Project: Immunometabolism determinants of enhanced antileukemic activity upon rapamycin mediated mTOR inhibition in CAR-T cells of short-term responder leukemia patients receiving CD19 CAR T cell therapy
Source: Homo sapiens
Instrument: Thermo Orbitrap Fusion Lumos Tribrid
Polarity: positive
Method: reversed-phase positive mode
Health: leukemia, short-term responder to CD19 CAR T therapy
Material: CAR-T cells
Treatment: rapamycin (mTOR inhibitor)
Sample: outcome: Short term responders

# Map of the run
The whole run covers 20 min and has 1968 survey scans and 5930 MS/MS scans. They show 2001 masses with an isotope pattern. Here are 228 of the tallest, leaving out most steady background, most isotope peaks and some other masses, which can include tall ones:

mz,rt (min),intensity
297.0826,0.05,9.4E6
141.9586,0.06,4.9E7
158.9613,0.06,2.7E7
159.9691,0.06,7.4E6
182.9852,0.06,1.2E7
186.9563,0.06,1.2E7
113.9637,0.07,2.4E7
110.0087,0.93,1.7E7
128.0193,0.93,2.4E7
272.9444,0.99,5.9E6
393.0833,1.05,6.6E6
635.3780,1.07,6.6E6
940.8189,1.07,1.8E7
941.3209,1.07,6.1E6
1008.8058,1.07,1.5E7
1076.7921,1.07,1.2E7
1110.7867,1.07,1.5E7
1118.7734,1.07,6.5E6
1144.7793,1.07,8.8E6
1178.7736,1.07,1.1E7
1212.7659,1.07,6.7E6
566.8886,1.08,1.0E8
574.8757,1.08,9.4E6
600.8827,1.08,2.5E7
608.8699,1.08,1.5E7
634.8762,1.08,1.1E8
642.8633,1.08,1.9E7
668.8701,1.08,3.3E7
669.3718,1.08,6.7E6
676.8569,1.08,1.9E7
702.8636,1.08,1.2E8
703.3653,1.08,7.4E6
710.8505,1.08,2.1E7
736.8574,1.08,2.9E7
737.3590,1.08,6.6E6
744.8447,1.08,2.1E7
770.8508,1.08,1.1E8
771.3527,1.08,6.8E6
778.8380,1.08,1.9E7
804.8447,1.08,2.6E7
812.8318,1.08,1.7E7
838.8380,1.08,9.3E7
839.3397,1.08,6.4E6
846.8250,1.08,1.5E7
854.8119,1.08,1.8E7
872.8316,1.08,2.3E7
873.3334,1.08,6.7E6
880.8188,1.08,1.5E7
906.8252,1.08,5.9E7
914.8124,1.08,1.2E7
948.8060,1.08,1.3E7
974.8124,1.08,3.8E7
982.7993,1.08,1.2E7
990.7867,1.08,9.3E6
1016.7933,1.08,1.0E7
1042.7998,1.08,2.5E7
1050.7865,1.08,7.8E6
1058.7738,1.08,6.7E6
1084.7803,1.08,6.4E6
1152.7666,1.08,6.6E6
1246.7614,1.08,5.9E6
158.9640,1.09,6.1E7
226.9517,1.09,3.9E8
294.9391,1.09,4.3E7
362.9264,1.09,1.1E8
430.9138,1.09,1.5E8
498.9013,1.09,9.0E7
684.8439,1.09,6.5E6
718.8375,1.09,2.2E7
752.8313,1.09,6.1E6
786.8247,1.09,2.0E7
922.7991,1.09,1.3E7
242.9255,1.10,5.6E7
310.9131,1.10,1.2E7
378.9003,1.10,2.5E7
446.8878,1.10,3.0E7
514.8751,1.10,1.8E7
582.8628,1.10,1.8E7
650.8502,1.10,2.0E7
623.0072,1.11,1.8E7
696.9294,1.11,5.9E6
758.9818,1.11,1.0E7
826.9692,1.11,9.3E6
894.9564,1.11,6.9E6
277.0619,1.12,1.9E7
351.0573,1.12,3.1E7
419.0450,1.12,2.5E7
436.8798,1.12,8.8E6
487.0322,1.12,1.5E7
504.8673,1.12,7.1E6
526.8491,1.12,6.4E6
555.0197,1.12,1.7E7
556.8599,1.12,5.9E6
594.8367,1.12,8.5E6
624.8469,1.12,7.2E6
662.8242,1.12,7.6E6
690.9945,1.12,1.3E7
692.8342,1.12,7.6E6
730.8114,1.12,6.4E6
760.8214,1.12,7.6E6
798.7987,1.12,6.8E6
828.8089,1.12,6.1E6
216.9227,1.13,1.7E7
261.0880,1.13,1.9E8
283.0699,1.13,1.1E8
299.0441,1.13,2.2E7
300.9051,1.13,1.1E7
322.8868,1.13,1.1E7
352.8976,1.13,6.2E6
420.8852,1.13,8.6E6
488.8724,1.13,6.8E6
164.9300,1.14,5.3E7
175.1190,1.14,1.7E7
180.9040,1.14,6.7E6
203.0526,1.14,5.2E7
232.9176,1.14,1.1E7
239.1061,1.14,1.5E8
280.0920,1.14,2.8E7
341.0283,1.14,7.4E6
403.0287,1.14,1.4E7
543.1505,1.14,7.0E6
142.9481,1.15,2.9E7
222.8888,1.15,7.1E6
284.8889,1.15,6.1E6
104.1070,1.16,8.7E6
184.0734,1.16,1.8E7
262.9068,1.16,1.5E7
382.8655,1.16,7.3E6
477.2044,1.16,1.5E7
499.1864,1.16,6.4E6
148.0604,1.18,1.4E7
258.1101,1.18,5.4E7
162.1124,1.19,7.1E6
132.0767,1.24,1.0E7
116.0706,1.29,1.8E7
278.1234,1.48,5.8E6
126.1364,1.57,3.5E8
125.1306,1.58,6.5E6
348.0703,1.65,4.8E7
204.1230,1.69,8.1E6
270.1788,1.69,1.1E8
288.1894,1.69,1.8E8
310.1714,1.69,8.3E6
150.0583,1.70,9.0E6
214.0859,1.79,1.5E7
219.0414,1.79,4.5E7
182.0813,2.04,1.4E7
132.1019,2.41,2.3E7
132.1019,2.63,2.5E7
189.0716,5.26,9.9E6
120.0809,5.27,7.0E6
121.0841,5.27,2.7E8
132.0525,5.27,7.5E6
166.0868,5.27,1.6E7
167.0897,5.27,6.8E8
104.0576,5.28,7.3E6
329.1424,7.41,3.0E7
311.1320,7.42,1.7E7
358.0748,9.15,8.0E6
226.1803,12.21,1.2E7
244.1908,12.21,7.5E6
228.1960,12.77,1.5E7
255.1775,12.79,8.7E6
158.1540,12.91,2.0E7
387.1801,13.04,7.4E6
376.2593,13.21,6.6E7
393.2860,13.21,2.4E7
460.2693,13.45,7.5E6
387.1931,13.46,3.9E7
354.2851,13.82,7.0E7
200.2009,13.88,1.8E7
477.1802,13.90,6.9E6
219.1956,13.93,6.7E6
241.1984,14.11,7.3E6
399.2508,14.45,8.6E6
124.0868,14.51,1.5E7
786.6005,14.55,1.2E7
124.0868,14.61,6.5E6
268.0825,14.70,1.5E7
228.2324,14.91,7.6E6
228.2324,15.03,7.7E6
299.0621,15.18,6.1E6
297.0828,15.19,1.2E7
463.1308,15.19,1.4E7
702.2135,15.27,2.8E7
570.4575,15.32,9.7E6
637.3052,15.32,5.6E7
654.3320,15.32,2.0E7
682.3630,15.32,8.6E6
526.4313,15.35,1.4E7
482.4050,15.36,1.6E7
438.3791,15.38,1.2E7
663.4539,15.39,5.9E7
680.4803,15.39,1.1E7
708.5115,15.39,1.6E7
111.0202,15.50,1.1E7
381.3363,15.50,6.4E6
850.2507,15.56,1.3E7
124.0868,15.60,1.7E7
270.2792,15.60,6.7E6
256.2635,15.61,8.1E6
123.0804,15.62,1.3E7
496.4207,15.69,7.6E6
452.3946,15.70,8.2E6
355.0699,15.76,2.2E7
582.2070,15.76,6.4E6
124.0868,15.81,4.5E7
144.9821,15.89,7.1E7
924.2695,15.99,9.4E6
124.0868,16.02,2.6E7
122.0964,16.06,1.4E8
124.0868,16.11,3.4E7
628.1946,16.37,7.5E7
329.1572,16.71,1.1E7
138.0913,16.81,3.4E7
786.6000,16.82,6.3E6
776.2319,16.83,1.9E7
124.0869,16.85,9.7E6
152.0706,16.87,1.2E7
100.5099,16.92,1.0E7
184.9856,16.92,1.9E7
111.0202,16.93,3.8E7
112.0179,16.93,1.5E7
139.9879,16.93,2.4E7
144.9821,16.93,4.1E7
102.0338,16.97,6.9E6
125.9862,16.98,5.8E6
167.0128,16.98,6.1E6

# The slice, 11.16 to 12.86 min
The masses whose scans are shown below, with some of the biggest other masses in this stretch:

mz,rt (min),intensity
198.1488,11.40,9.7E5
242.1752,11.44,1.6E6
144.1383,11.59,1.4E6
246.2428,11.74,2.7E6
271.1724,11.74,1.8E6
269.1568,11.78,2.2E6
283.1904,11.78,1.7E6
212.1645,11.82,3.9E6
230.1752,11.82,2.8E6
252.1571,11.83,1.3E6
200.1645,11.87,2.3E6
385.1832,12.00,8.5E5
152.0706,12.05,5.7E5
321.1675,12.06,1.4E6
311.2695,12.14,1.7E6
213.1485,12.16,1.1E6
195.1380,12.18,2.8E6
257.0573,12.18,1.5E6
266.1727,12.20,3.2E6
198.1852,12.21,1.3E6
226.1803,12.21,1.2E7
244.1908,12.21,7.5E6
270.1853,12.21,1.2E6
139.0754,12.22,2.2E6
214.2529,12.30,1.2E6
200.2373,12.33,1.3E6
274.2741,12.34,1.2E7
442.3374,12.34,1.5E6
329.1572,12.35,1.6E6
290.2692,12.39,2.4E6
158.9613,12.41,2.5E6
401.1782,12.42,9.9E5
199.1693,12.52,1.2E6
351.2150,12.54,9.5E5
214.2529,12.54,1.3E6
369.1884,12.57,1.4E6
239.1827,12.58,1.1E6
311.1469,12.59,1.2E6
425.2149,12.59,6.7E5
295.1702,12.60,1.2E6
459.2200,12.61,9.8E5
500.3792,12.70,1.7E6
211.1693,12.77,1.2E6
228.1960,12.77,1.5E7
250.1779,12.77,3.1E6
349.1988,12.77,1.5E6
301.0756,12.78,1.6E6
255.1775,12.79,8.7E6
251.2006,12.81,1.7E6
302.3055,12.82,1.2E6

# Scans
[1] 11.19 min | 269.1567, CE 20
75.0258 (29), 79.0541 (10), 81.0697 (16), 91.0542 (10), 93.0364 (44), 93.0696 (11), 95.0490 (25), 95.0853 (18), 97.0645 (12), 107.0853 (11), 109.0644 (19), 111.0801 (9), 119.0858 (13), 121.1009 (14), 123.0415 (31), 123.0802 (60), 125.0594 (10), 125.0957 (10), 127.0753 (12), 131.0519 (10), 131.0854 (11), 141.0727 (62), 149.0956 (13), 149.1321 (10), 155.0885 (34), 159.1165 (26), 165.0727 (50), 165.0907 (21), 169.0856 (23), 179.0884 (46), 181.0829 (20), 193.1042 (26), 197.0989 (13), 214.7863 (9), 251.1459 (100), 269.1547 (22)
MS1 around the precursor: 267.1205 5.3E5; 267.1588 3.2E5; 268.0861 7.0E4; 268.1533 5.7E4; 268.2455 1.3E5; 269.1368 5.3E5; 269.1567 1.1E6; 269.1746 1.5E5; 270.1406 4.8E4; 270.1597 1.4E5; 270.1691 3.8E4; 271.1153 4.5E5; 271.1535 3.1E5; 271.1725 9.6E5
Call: Candidate ion formulas, none certain: C15H25O2S+, score 0.71. Assuming C15H25O2S+: assigned product ions: 251.1459 C15H23OS+, 197.0989 C11H17OS+, 193.1042 C12H17S+, 179.0884 C11H15S+, 165.0907 C10H13O2+, 165.0727 C10H13S+, 159.1165 C12H15+, 155.0885 C9H15S+, 149.1321 C11H17+, 149.0956 C10H13O+, 141.0727 C8H13S+, 131.0854 C10H11+, 131.0519 C6H11OS+, 127.0753 C7H11O2+, 125.0957 C8H13O+, 125.0594 C7H9O2+, 123.0802 C8H11O+, 121.1009 C9H13+, 119.0858 C9H11+, 111.0801 C7H11O+, 109.0644 C7H9O+, 107.0853 C8H11+, 97.0645 C6H9O+, 95.0853 C7H11+, 95.0490 C6H7O+, 93.0696 C7H9+, 93.0364 C3H9OS+, 91.0542 C7H7+, 81.0697 C6H9+, 79.0541 C6H7+, 75.0258 C3H7S+. Mass differences fit H2O to 251.1459.

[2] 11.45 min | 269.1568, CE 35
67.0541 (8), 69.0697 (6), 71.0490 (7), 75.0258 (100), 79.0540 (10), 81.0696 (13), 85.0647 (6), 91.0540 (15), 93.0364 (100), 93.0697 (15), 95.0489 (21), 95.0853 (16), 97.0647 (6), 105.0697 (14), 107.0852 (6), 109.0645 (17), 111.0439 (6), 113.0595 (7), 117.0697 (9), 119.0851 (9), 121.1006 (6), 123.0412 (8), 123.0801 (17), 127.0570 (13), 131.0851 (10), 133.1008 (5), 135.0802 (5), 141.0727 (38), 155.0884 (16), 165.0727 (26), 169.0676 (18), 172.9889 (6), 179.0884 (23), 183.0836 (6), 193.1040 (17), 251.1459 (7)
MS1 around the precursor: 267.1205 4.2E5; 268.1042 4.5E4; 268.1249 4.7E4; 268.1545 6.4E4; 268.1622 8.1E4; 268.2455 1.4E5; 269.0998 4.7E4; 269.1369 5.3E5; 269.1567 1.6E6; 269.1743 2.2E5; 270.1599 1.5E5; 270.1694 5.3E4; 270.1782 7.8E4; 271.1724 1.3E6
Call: Candidate ion formulas, none certain: C15H25O2S+, score 0.86. Assuming C15H25O2S+: assigned product ions: 251.1459 C15H23OS+, 193.1040 C12H17S+, 183.0836 C10H15OS+, 179.0884 C11H15S+, 169.0676 C9H13OS+, 165.0727 C10H13S+, 155.0884 C9H15S+, 141.0727 C8H13S+, 135.0802 C9H11O+, 133.1008 C10H13+, 131.0851 C10H11+, 127.0570 C7H11S+, 123.0801 C8H11O+, 121.1006 C9H13+, 119.0851 C9H11+, 117.0697 C9H9+, 113.0595 C6H9O2+, 111.0439 C6H7O2+, 109.0645 C7H9O+, 107.0852 C8H11+, 105.0697 C8H9+, 97.0647 C6H9O+, 95.0853 C7H11+, 95.0489 C6H7O+, 93.0697 C7H9+, 93.0364 C3H9OS+, 91.0540 C7H7+, 85.0647 C5H9O+, 81.0696 C6H9+, 79.0540 C6H7+, 75.0258 C3H7S+, 71.0490 C4H7O+, 69.0697 C5H9+, 67.0541 C5H7+.

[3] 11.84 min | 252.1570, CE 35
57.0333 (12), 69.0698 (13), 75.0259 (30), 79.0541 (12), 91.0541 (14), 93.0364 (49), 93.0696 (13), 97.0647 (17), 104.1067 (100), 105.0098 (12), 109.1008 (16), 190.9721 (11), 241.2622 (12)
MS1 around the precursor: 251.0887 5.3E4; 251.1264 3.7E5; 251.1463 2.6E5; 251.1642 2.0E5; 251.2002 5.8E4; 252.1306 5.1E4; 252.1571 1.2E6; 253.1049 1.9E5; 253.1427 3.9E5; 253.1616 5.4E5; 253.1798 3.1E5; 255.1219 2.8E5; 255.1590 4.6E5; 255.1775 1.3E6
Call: Fragments with one fitting formula: 109.1008 C8H13+, 104.1067 C5H14NO+, 97.0647 C6H9O+, 69.0698 C5H9+, 57.0333 C3H5O+.

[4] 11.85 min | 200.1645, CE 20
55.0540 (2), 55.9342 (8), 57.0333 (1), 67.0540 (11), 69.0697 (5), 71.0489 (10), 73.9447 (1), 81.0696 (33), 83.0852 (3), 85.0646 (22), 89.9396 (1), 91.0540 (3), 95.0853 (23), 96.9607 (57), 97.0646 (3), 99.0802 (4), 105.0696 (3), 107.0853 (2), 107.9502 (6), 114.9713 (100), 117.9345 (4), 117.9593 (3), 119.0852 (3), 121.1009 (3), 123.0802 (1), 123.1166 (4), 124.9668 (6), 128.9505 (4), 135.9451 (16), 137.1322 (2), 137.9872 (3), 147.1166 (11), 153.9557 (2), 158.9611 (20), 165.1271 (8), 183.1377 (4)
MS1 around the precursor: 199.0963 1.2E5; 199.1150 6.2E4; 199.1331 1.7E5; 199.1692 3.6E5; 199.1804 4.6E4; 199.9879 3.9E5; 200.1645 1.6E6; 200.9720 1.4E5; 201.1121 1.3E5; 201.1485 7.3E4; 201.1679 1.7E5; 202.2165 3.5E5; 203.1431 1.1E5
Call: Ion formula probably C11H22NO2+. The call may need more than this one scan. Much of the strong signal is not assigned to this ion.

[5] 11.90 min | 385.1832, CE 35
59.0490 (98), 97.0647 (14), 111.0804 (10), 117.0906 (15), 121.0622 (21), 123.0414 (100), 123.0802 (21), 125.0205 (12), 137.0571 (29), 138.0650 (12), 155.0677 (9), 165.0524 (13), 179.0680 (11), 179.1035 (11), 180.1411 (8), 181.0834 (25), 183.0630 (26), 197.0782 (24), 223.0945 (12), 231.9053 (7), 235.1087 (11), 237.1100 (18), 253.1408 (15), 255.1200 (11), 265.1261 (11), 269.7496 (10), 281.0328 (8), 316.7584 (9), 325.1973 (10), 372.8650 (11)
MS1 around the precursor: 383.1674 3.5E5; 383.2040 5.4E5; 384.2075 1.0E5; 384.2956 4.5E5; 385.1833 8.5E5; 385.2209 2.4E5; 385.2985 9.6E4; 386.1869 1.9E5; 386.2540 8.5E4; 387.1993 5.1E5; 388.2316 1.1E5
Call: Ion formula probably C17H30NaO8+. Confidence 0.62.
Annotated peaks:
59.0490 C3H7O+
97.0647 C6H9O+
111.0804 C7H11O+
117.0906 C6H13O2+
121.0622 C6H10NaO+
123.0414 C5H8NaO2+
123.0802 C8H11O+
125.0205 C4H6NaO3+
137.0571 C6H10NaO2+
155.0677 C6H12NaO3+
165.0524 C7H10NaO3+
179.0680 C8H12NaO3+
179.1035 C9H16NaO2+
181.0834 C8H14NaO3+
183.0630 C7H12NaO4+
197.0782 C8H14NaO4+
223.0945 C10H16NaO4+
237.1100 C11H18NaO4+
253.1408 C12H22NaO4+
255.1200 C11H20NaO5+

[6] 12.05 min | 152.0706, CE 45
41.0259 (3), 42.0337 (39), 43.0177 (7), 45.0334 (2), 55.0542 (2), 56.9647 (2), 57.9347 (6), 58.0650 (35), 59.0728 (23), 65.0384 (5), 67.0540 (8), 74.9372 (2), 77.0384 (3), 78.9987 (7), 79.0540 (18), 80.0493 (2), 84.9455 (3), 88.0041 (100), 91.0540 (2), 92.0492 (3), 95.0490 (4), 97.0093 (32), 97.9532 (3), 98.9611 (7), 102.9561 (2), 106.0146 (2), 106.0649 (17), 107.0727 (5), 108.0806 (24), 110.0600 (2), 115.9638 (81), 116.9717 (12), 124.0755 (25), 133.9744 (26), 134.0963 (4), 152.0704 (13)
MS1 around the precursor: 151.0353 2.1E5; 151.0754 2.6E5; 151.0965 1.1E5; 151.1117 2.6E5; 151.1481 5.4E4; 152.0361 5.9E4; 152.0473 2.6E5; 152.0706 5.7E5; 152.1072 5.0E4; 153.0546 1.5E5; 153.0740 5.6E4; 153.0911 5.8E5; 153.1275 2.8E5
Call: Ion formula probably C8H10NO2+. Much of the strong signal is not assigned to this ion.

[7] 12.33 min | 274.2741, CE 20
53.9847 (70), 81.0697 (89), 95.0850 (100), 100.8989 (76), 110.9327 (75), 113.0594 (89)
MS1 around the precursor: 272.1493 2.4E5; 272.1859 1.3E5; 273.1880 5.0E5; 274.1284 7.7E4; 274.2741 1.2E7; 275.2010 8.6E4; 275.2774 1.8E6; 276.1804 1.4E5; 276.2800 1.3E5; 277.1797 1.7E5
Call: Ion formula probably C16H36NO2+.

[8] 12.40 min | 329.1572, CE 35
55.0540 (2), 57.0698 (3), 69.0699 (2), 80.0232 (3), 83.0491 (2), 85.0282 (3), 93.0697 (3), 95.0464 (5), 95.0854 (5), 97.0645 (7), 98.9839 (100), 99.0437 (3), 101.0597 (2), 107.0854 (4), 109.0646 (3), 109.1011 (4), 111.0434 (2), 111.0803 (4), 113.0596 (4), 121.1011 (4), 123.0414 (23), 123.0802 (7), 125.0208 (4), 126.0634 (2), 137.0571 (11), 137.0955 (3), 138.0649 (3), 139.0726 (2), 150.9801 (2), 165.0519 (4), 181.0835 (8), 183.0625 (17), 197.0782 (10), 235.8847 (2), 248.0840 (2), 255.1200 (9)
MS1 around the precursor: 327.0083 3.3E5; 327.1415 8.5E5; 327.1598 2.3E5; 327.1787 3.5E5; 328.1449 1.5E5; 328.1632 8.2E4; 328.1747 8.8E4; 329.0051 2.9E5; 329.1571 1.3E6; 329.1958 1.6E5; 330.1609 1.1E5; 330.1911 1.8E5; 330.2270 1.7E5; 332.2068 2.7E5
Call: Ion formula probably C14H26NaO7+. The call may need more than this one scan. Confidence 0.54.
Annotated peaks:
95.0464 C4H8NaO+
95.0854 C7H11+
97.0645 C6H9O+
107.0854 C8H11+
111.0803 C7H11O+
121.1011 C9H13+
123.0414 C5H8NaO2+
123.0802 C8H11O+
125.0208 C4H6NaO3+
137.0571 C6H10NaO2+
181.0835 C8H14NaO3+
183.0625 C7H12NaO4+
197.0782 C8H14NaO4+
255.1200 C11H20NaO5+ (loss of C3H6O2)

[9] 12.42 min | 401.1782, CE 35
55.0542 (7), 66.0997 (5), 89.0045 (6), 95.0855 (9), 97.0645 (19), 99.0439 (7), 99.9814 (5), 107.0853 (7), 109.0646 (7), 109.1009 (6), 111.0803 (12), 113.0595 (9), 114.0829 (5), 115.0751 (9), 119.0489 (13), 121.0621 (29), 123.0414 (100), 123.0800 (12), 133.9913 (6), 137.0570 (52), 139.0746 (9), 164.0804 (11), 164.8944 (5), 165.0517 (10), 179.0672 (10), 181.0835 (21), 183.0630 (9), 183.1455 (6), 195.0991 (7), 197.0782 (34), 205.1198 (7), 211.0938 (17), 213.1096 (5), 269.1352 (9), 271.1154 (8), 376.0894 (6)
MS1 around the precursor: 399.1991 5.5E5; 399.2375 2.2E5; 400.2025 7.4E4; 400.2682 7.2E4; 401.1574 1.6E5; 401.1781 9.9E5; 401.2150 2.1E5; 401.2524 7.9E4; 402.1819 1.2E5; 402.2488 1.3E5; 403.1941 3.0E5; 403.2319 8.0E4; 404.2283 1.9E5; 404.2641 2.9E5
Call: Ion formula probably C17H30NaO9+. Confidence 0.59.
Annotated peaks:
55.0542 C4H7+
95.0855 C7H11+
97.0645 C6H9O+
99.0439 C5H7O2+
107.0853 C8H11+
109.0646 C7H9O+
109.1009 C8H13+
111.0803 C7H11O+
113.0595 C6H9O2+
115.0751 C6H11O2+
119.0489 C8H7O+
121.0621 C6H10NaO+
123.0414 C5H8NaO2+
123.0800 C8H11O+
137.0570 C6H10NaO2+
139.0746 C8H11O2+
165.0517 C7H10NaO3+
179.0672 C8H12NaO3+
181.0835 C8H14NaO3+
183.0630 C7H12NaO4+
195.0991 C9H16NaO3+
197.0782 C8H14NaO4+
205.1198 C11H18NaO2+
211.0938 C9H16NaO4+
213.1096 C9H18NaO4+
269.1352 C12H22NaO5+
271.1154 C11H20NaO6+

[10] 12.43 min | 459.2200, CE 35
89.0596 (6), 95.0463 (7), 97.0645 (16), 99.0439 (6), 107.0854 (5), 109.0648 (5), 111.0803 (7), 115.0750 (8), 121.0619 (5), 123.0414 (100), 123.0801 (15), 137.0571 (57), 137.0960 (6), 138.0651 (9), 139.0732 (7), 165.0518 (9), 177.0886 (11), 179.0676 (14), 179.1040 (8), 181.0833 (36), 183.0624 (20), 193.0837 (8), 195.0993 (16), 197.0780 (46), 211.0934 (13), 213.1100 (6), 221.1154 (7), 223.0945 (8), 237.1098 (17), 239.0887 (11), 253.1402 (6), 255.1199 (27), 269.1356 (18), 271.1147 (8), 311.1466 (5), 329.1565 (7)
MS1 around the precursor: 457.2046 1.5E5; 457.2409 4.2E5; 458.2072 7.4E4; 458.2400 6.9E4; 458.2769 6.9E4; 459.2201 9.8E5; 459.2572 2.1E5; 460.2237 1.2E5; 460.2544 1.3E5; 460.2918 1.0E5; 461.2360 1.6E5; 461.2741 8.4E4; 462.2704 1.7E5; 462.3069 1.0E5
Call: Probably not a sample metabolite as such: magnesium adduct ion, MgC16H38N3O8Cl+. Confidence 0.57.

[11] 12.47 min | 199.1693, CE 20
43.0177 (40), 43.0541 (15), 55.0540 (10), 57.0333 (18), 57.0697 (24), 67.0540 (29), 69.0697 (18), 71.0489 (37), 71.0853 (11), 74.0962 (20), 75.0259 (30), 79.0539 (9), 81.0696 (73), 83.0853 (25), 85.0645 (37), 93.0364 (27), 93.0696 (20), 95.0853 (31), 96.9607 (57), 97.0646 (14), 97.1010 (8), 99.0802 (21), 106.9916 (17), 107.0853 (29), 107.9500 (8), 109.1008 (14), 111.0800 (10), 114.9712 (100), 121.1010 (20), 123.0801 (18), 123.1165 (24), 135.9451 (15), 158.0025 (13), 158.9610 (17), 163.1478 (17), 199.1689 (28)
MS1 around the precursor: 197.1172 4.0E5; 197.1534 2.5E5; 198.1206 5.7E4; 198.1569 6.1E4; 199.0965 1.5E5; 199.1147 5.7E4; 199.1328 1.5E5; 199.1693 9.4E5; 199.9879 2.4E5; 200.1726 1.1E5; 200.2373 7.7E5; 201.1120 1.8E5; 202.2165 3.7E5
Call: Likely formula C12H22O2 ([M+H]+, ion C12H23O2+). Confidence 0.99.
Annotated peaks:
43.0177 C2H3O+
43.0541 C3H7+
55.0540 C4H7+
57.0333 C3H5O+
57.0697 C4H9+
67.0540 C5H7+
69.0697 C5H9+
71.0489 C4H7O+
71.0853 C5H11+
79.0539 C6H7+
81.0696 C6H9+
83.0853 C6H11+
85.0645 C5H9O+
93.0696 C7H9+
95.0853 C7H11+
97.0646 C6H9O+
97.1010 C7H13+
99.0802 C6H11O+
107.0853 C8H11+
109.1008 C8H13+ (loss of C4H10O2)
111.0800 C7H11O+ (loss of C5H12O)
121.1010 C9H13+
123.1165 C9H15+ (loss of C3H8O2)
163.1478 C12H19+ (loss of 2 H2O)
199.1689 C12H23O2+ (precursor)

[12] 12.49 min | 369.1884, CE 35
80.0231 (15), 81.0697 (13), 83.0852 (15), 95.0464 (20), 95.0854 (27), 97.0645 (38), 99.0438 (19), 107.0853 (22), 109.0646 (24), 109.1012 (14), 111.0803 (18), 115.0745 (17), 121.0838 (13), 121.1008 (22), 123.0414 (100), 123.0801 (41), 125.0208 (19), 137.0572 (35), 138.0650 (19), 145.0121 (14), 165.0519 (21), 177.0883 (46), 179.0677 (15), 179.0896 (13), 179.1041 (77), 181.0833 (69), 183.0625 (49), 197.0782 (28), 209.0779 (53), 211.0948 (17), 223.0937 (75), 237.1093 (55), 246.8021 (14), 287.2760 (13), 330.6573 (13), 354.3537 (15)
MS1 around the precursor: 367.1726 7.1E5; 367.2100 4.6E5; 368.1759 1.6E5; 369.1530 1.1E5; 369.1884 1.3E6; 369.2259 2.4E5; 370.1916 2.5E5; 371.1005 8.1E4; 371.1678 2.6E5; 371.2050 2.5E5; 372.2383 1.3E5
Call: Likely formula C17H30O7 ([M+Na]+, ion C17H30NaO7+). A better scan would help confirm this. Confidence 0.83.
Annotated peaks:
81.0697 C6H9+
83.0852 C6H11+
95.0464 C4H8NaO+
95.0854 C7H11+
97.0645 C6H9O+
99.0438 C5H7O2+
107.0853 C8H11+
109.0646 C7H9O+
109.1012 C8H13+
111.0803 C7H11O+
115.0745 C6H11O2+
121.1008 C9H13+
123.0414 C5H8NaO2+
123.0801 C8H11O+
125.0208 C4H6NaO3+
137.0572 C6H10NaO2+
145.0121 C5H5O5+
165.0519 C7H10NaO3+
177.0883 C9H14NaO2+
179.0677 C8H12NaO3+
179.1041 C9H16NaO2+
181.0833 C8H14NaO3+
183.0625 C7H12NaO4+
197.0782 C8H14NaO4+
209.0779 C9H14NaO4+
223.0937 C10H16NaO4+
237.1093 C11H18NaO4+

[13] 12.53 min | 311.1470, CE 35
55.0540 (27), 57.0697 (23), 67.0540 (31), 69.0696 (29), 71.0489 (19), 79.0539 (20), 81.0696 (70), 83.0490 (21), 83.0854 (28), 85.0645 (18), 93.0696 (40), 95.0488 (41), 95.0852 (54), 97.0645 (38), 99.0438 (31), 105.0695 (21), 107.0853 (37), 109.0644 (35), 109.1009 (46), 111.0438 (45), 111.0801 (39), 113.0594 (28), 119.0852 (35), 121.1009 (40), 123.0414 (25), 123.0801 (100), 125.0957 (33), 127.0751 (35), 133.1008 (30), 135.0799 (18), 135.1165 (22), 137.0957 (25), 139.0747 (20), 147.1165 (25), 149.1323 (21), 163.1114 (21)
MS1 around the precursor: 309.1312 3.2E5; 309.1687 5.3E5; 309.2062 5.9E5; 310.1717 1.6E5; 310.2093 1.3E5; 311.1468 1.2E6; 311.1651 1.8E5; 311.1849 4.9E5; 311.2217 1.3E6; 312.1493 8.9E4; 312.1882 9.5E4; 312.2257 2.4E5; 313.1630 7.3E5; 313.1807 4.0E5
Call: Ion formula probably C14H24NaO6+. The call may need more than this one scan. Confidence 0.54. The spectrum may be mixed.
Annotated peaks:
55.0540 C4H7+
57.0697 C4H9+
67.0540 C5H7+
69.0696 C5H9+
71.0489 C4H7O+
79.0539 C6H7+
81.0696 C6H9+
83.0490 C5H7O+
83.0854 C6H11+
85.0645 C5H9O+
93.0696 C7H9+
95.0488 C6H7O+
95.0852 C7H11+
97.0645 C6H9O+
99.0438 C5H7O2+
105.0695 C8H9+
107.0853 C8H11+
109.0644 C7H9O+
109.1009 C8H13+
111.0438 C6H7O2+
111.0801 C7H11O+
113.0594 C6H9O2+
119.0852 C9H11+
121.1009 C9H13+
123.0414 C5H8NaO2+
123.0801 C8H11O+
125.0957 C8H13O+
127.0751 C7H11O2+
133.1008 C10H13+
135.0799 C9H11O+
135.1165 C10H15+
137.0957 C9H13O+
139.0747 C8H11O2+
147.1165 C11H15+
149.1323 C11H17+
163.1114 C11H15O+

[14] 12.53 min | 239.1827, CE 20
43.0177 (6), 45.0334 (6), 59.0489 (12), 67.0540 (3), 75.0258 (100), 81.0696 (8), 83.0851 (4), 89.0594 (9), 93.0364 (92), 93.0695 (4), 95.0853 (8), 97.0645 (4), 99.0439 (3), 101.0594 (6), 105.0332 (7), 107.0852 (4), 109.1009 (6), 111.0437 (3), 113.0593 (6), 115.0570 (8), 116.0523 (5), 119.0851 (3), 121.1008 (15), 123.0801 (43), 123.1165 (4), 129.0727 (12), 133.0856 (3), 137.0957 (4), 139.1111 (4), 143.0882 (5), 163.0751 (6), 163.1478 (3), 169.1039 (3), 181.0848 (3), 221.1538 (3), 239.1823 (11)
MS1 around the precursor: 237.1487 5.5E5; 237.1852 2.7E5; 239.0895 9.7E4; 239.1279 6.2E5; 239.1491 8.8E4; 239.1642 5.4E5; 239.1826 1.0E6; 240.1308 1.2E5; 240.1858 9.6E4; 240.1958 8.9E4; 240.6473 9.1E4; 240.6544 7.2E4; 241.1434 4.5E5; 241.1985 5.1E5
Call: Fragments with one fitting formula: 121.1008 C9H13+, 109.1009 C8H13+, 95.0853 C7H11+, 81.0696 C6H9+. The spectrum may be mixed.

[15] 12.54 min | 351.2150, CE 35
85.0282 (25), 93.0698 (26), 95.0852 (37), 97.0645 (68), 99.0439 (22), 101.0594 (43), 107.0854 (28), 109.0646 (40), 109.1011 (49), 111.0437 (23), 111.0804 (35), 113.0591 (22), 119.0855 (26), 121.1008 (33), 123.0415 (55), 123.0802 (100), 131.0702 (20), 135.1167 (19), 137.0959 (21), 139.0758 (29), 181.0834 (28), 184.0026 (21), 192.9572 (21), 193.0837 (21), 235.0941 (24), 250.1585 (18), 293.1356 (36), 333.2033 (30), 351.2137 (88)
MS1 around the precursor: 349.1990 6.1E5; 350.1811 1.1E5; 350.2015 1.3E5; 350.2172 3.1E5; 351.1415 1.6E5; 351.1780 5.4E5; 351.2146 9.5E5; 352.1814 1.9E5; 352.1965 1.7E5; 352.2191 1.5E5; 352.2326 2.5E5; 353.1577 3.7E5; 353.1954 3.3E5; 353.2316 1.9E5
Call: Candidate ion formulas, none certain: C18H32NaO5+, score 0.17. Mass differences fit H2O to 333.2033. Fragments with one fitting formula: 137.0959 C9H13O+, 135.1167 C10H15+, 131.0702 C6H11O3+, 123.0802 C8H11O+, 121.1008 C9H13+, 119.0855 C9H11+, 113.0591 C6H9O2+, 111.0804 C7H11O+, 111.0437 C6H7O2+, 109.1011 C8H13+, 109.0646 C7H9O+, 107.0854 C8H11+, 101.0594 C5H9O2+, 99.0439 C5H7O2+, 97.0645 C6H9O+, 95.0852 C7H11+, 93.0698 C7H9+, 85.0282 C4H5O2+.

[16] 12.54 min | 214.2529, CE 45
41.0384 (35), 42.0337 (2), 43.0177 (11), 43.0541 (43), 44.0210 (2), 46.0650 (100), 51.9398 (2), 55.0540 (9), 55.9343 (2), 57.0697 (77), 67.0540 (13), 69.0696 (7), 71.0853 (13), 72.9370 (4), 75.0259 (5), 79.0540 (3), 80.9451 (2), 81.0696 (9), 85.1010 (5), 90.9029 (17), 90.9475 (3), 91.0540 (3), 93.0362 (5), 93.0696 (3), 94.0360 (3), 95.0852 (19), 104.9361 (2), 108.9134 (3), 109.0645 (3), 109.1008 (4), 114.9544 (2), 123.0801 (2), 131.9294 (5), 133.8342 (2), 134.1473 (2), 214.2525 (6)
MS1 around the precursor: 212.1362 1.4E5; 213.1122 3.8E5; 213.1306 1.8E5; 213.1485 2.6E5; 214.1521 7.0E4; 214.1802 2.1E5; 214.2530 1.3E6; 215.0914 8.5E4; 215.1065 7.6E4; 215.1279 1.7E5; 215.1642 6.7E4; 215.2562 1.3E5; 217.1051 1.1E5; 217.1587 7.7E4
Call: Tentatively N,N-Dimethyldodecylamine, CCCCCCCCCCCCN(C)C or a related isomer (C14H31N, [M+H]+). Confidence 0.64. Class: Organonitrogen compounds.
Annotated peaks:
41.0384 C3H5+
43.0541 C3H7+
46.0650 C2H8N+
55.0540 C4H7+
57.0697 C4H9+
69.0696 C5H9+
71.0853 C5H11+
85.1010 C6H13+
214.2525 C14H32N+ (precursor)

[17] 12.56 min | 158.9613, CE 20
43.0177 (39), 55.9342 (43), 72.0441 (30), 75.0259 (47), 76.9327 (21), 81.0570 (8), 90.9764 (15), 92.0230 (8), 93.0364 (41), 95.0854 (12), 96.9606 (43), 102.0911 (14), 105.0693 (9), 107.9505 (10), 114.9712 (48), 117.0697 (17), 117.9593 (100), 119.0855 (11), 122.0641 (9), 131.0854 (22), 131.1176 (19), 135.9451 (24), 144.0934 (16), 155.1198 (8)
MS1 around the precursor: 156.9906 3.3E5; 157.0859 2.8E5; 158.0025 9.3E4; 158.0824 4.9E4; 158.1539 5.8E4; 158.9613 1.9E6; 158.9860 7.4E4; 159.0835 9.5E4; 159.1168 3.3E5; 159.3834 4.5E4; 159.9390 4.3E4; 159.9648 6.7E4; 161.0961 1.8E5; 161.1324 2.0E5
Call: Likely salt cluster ion. A better scan would help confirm this. Confidence 0.95.

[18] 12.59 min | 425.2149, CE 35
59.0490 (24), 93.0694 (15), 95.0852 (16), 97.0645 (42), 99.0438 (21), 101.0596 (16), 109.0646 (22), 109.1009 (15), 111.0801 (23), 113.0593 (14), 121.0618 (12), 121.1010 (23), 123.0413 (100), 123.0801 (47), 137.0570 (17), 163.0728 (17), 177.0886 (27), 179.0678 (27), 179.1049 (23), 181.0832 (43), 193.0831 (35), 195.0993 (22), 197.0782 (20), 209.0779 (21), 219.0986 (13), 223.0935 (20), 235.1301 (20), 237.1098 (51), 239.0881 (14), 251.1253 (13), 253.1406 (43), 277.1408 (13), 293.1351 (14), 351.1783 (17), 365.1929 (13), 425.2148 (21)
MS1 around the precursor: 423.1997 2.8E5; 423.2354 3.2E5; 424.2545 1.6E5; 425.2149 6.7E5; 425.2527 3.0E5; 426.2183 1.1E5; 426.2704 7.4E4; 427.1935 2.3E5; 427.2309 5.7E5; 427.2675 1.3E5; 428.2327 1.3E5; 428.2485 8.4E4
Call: Ion formula probably C20H34NaO8+. Confidence 0.62.
Annotated peaks:
59.0490 C3H7O+
93.0694 C7H9+
95.0852 C7H11+
97.0645 C6H9O+
99.0438 C5H7O2+
101.0596 C5H9O2+
109.0646 C7H9O+
109.1009 C8H13+
111.0801 C7H11O+
113.0593 C6H9O2+
121.0618 C6H10NaO+
121.1010 C9H13+
123.0413 C5H8NaO2+
123.0801 C8H11O+
137.0570 C6H10NaO2+
163.0728 C8H12NaO2+
177.0886 C9H14NaO2+
179.0678 C8H12NaO3+
179.1049 C9H16NaO2+
181.0832 C8H14NaO3+
193.0831 C9H14NaO3+
195.0993 C9H16NaO3+
197.0782 C8H14NaO4+
209.0779 C9H14NaO4+
219.0986 C11H16NaO3+
223.0935 C10H16NaO4+
235.1301 C12H20NaO3+
237.1098 C11H18NaO4+
239.0881 C10H16NaO5+
251.1253 C12H20NaO4+
253.1406 C12H22NaO4+
277.1408 C14H22NaO4+
293.1351 C14H22NaO5+
365.1929 C18H30NaO6+ (loss of C2H4O2)
425.2148 C20H34NaO8+ (precursor)

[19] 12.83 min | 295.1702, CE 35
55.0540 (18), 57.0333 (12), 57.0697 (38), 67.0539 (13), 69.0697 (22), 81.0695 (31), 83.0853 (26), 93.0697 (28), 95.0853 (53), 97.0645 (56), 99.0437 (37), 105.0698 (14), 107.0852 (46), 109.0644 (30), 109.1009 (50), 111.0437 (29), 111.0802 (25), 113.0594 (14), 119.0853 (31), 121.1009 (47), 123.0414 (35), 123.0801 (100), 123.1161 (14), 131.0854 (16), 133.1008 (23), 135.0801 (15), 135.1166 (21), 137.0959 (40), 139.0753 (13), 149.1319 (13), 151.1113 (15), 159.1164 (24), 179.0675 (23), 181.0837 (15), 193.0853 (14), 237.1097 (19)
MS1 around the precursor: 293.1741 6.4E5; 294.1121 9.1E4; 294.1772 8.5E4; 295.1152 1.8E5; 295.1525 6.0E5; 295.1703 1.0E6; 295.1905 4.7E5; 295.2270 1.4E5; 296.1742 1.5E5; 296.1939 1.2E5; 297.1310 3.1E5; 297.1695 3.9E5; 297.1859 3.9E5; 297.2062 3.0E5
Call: Fragments with one fitting formula: 159.1164 C12H15+, 151.1113 C10H15O+, 149.1319 C11H17+, 139.0753 C8H11O2+, 137.0959 C9H13O+, 135.1166 C10H15+, 135.0801 C9H11O+, 133.1008 C10H13+, 131.0854 C10H11+, 123.1161 C9H15+, 123.0801 C8H11O+, 121.1009 C9H13+, 119.0853 C9H11+, 113.0594 C6H9O2+, 111.0802 C7H11O+, 111.0437 C6H7O2+, 109.1009 C8H13+, 109.0644 C7H9O+, 107.0852 C8H11+, 105.0698 C8H9+, 99.0437 C5H7O2+, 97.0645 C6H9O+, 95.0853 C7H11+, 93.0697 C7H9+, 83.0853 C6H11+, 81.0695 C6H9+, 69.0697 C5H9+, 67.0539 C5H7+, 57.0697 C4H9+, 57.0333 C3H5O+, 55.0540 C4H7+. The spectrum may be mixed.

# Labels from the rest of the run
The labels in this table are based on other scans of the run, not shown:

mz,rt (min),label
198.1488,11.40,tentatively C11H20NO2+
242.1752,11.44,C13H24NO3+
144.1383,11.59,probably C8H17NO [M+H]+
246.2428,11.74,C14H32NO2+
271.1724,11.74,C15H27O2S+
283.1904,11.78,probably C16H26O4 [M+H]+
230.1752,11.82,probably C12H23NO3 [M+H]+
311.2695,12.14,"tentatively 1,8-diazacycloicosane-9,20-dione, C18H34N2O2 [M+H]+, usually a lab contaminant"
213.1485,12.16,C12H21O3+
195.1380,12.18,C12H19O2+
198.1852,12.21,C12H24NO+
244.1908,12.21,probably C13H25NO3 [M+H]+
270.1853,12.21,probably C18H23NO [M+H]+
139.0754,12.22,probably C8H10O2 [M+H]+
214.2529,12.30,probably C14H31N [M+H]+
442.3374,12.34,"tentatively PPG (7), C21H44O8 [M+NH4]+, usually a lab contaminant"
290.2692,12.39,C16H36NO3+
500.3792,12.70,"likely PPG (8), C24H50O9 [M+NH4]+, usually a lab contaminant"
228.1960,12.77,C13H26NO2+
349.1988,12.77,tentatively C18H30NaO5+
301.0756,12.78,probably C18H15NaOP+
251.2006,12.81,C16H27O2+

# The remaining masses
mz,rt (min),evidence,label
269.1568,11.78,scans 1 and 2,unknown
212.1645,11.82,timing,probably [M+H-H2O]+ of the molecule that gives 230.1752 (C12H23NO3)
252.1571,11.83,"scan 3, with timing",probably [M+Na]+ of the molecule that gives 230.1752 (C12H23NO3)
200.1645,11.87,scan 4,tentatively C11H22NO2+ (the spectrum may be mixed)
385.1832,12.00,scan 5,tentatively C17H30NaO8+
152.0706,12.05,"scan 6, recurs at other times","tentatively C8H10NO2+ (the spectrum may be mixed) (perhaps background, or a peak's tail)"
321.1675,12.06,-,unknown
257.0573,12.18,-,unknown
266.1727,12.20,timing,probably [M+Na]+ of the molecule that gives 244.1908 (C13H25NO3)
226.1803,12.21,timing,probably [M+H-H2O]+ of the molecule that gives 244.1908 (C13H25NO3)
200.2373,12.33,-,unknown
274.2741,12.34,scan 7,tentatively C16H36NO2+
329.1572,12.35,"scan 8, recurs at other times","tentatively C14H26NaO7+ (perhaps background, or a peak's tail)"
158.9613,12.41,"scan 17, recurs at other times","probably a salt cluster ion (perhaps background, or a peak's tail)"
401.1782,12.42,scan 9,tentatively C17H30NaO9+
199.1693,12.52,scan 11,probably C12H22O2 [M+H]+
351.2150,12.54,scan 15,unknown
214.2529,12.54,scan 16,"tentatively N,N-Dimethyldodecylamine or an isomer, C14H31N [M+H]+, usually a lab contaminant"
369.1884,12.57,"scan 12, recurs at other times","probably C17H30O7 [M+Na]+ (perhaps background, or a peak's tail)"
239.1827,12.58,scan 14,unknown
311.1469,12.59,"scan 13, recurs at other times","tentatively C14H24NaO6+ (the spectrum may be mixed) (perhaps background, or a peak's tail)"
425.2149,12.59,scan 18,tentatively C20H34NaO8+
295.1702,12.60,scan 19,unknown
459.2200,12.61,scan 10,probably a magnesium adduct ion
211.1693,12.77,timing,probably [M+H-NH3]+ of the molecule that gives 228.1960 (C13H25NO2)
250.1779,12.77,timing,probably [M+Na]+ of the molecule that gives 228.1960 (C13H25NO2)
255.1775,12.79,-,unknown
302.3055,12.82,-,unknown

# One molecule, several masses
- At 11.82 min, 3 masses probably come from one molecule, C12H23NO3: 230.1752 [M+H]+, 252.1571 [M+Na]+ and 212.1645 [M+H-H2O]+.
- At 12.21 min, 3 masses probably come from one molecule, C13H25NO3: 244.1908 [M+H]+, 266.1727 [M+Na]+ and 226.1803 [M+H-H2O]+.
- At 12.77 min, 3 masses probably come from one molecule, C13H25NO2: 228.1960 [M+H]+, 250.1779 [M+Na]+ and 211.1693 [M+H-NH3]+.